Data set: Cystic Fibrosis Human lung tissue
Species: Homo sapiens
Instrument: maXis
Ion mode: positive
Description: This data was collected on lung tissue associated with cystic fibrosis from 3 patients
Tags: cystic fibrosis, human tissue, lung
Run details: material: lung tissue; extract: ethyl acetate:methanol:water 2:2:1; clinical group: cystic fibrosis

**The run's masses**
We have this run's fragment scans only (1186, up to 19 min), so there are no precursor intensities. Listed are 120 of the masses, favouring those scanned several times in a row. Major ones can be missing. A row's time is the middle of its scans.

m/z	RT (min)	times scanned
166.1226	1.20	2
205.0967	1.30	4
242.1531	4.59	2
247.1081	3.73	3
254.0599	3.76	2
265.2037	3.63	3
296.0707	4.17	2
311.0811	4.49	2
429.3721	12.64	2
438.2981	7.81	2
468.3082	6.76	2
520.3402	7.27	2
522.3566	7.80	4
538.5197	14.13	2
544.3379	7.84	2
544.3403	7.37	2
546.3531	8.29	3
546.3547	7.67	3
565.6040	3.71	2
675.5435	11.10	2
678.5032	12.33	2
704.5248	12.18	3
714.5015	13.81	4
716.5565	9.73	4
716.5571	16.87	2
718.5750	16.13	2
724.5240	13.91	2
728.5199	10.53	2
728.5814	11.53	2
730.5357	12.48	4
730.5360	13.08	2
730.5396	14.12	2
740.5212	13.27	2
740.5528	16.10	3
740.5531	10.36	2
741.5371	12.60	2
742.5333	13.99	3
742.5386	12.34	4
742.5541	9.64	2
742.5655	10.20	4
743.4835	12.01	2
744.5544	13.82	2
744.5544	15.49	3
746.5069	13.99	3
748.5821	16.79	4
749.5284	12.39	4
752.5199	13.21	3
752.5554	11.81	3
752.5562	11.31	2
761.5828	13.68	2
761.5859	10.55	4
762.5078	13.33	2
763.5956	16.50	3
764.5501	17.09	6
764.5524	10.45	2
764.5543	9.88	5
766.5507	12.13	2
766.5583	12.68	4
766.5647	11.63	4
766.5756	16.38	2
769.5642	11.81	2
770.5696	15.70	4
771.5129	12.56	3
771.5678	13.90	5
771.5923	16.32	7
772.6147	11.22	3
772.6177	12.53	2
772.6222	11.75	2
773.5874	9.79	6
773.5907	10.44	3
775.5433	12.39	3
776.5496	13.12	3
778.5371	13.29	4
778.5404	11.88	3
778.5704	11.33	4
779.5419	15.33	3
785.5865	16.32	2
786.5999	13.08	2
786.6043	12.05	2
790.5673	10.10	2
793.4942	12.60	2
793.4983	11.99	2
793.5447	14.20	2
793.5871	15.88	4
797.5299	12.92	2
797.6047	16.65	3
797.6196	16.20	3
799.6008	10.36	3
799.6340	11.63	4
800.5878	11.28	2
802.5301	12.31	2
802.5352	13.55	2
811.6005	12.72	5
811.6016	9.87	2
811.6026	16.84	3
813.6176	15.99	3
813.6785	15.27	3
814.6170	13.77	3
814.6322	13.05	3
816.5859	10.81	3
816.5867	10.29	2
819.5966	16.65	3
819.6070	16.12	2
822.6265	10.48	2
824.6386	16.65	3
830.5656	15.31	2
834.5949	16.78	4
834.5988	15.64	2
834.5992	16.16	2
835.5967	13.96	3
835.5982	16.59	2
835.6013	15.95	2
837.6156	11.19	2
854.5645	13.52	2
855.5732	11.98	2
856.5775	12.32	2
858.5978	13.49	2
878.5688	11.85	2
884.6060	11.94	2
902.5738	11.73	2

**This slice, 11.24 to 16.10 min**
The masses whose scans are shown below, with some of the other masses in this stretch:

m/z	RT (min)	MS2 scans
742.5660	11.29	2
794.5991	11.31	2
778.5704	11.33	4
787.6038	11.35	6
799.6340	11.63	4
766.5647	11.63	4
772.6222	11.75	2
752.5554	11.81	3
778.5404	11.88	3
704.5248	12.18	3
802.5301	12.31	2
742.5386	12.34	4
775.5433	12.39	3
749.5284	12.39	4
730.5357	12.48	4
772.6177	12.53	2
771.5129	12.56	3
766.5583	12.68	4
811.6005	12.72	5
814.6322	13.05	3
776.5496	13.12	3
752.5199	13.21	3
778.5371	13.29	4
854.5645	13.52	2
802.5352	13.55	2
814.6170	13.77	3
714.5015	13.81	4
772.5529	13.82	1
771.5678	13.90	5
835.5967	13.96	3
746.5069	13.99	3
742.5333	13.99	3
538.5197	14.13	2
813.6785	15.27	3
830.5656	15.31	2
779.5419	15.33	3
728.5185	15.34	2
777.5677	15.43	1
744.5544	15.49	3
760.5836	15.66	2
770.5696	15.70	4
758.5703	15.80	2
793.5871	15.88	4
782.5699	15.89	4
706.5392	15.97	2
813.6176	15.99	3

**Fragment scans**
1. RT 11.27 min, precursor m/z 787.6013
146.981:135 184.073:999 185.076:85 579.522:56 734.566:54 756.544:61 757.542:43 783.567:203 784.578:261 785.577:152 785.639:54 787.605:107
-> Composition C44H85NO8P+; not identified further. Estimated probability 0.91. Class: Glycerophospholipids. What was isolated is the M+1 isotope of that ion.

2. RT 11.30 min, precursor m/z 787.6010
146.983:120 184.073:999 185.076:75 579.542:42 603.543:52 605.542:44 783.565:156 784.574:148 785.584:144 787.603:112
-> Tentative composition C44H85NO8P+. What was isolated is the M+1 isotope of that ion. Estimated probability 0.83.

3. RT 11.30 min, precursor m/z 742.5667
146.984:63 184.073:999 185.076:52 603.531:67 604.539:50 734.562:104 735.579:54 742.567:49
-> Tentative composition C40H82NNaO7P+. Another ion of the same compound would help confirm this. Estimated probability 0.52.
Assigned peaks:
  604.539: C35H75NO4P+
  742.567: C40H82NNaO7P+ precursor

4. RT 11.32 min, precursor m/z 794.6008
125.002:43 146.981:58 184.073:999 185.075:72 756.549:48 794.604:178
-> Likely the lipid PC O-38:5 (C46H84NO7P, [M+H]+). This scan alone may not settle the call. Estimated probability 0.85.

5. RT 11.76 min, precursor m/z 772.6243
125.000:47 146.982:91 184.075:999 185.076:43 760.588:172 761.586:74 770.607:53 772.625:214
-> Likely formula C44H86NO7P ([M+H]+, ion C44H87NO7P+). This scan alone may not settle the call. Estimated probability 0.73.

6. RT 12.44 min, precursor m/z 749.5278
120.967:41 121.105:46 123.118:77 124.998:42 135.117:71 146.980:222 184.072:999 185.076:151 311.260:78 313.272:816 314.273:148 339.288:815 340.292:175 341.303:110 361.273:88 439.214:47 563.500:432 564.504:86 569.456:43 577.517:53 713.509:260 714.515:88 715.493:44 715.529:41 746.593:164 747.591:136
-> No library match. No formula scored well. Losses from the precursor: 2 H2O to 713.509.

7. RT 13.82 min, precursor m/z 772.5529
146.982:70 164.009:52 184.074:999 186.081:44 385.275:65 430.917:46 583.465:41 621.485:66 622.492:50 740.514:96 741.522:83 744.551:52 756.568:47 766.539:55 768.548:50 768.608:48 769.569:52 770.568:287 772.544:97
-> A weak lead: PC 34:2;O2, C42H80NO10P, [M+H-H2O]+. Estimated probability 0.59.
Assigned peaks:
  744.551: C41H79NO8P+ loss of CO
  772.544: C42H79NO9P+ precursor

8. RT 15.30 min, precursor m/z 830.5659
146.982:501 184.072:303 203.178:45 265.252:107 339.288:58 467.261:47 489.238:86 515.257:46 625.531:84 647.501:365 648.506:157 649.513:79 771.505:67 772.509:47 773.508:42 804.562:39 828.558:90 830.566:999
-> Likely formula C46H82NO8P ([M+Na]+, ion C46H82NNaO8P+). Estimated probability 0.71.
Assigned peaks:
  489.238: C25H39NaO6P+
  515.257: C27H41NaO6P+
  773.508: C43H75NaO8P+ loss of C3H7N
  830.566: C46H82NNaO8P+ precursor

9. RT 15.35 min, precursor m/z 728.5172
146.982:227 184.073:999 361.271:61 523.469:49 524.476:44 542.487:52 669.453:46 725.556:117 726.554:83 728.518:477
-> Likely formula C40H74NO8P ([M+H]+, ion C40H75NO8P+). Estimated probability 0.87. Class: Glycerophospholipids.
Assigned peaks:
  361.271: C23H37O3+
  669.453: C37H66O8P+ loss of C3H9N
  728.518: C40H75NO8P+ precursor

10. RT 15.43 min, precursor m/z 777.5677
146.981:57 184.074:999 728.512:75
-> Tentative composition C45H79NO7P+.

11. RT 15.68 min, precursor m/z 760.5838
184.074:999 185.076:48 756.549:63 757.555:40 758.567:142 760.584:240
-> Likely formula C42H82NO8P ([M+H]+, ion C42H83NO8P+). Estimated probability 0.96.

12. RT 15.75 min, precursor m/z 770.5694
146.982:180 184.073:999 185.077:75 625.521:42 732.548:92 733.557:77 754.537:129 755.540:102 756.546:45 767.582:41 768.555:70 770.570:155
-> Tentative composition C43H81NO8P+.
Assigned peaks:
  732.548: C40H79NO8P+ loss of C3H2
  754.537: C42H77NO8P+ loss of CH4
  770.570: C43H81NO8P+ precursor

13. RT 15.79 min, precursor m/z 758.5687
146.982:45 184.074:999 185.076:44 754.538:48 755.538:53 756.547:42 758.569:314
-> [M+H]+ of PC 34:2, C42H80NO8P. Estimated probability 0.96.

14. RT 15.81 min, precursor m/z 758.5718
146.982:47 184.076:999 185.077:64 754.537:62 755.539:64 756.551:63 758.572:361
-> [M+H]+ of PC 34:2, C42H80NO8P. Estimated probability 0.96.

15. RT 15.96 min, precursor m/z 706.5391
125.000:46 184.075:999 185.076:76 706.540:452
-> Lipid: PC 30:0 (C38H76NO8P, [M+H]+).

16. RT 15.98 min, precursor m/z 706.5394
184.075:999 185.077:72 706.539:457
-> Fragments are those of a phosphatidylcholine. Mass fits PC 30:0, C38H76NO8P, as [M+H]+.

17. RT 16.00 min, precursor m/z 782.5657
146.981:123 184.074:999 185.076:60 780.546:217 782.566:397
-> Tentative composition C44H81NO8P+. Estimated probability 0.70.

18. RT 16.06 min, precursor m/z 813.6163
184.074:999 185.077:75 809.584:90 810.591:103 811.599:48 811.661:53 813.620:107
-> Tentative composition C45H86N2O8P+. This scan alone may not settle the call. Estimated probability 0.68.

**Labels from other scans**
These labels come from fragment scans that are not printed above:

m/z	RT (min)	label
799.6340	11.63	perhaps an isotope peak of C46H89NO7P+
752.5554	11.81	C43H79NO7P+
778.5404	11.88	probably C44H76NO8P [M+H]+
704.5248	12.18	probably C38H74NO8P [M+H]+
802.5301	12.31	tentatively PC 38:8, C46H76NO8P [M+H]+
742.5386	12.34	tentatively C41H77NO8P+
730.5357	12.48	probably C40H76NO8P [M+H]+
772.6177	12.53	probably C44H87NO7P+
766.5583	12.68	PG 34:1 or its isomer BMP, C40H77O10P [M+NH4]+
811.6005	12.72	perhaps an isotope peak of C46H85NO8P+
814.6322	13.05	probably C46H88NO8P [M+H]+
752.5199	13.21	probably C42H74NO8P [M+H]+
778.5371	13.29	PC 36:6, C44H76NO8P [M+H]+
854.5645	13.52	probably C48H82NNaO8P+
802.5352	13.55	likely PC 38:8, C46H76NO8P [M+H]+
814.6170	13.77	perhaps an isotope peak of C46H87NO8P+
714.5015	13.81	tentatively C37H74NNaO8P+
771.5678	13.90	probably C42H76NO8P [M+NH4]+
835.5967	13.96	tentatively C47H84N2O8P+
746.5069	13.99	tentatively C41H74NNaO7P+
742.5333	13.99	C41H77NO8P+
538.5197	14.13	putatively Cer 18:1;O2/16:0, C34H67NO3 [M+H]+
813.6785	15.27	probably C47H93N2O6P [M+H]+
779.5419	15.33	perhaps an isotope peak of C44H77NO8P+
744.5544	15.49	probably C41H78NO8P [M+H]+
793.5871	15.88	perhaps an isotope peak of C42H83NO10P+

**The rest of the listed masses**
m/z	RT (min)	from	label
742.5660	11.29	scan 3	tentatively C40H82NNaO7P+
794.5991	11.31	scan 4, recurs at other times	likely PC O-38:5, C46H84NO7P [M+H]+ (perhaps background, or a peak's tail)
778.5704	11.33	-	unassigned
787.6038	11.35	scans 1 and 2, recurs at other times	perhaps an isotope peak of C44H85NO8P+ (perhaps background, or a peak's tail)
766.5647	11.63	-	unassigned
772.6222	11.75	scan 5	probably C44H86NO7P [M+H]+
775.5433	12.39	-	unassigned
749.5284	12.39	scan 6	unassigned
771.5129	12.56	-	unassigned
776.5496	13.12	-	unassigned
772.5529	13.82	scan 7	tentatively PC 34:2;O2, C42H80NO10P [M+H-H2O]+
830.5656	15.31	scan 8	probably C46H82NO8P [M+Na]+
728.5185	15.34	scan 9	probably C40H74NO8P [M+H]+
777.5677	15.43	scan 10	perhaps an isotope peak of C45H79NO7P+
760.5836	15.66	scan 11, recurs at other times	probably C42H82NO8P [M+H]+ (perhaps background, or a peak's tail)
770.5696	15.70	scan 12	tentatively C43H81NO8P+
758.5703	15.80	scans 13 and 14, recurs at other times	PC 34:2, C42H80NO8P [M+H]+ (perhaps background, or a peak's tail)
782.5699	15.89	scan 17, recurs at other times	tentatively C44H81NO8P+ (perhaps background, or a peak's tail)
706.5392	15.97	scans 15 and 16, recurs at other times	PC 30:0, C38H76NO8P [M+H]+ (perhaps background, or a peak's tail)
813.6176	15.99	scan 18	tentatively C45H86N2O8P+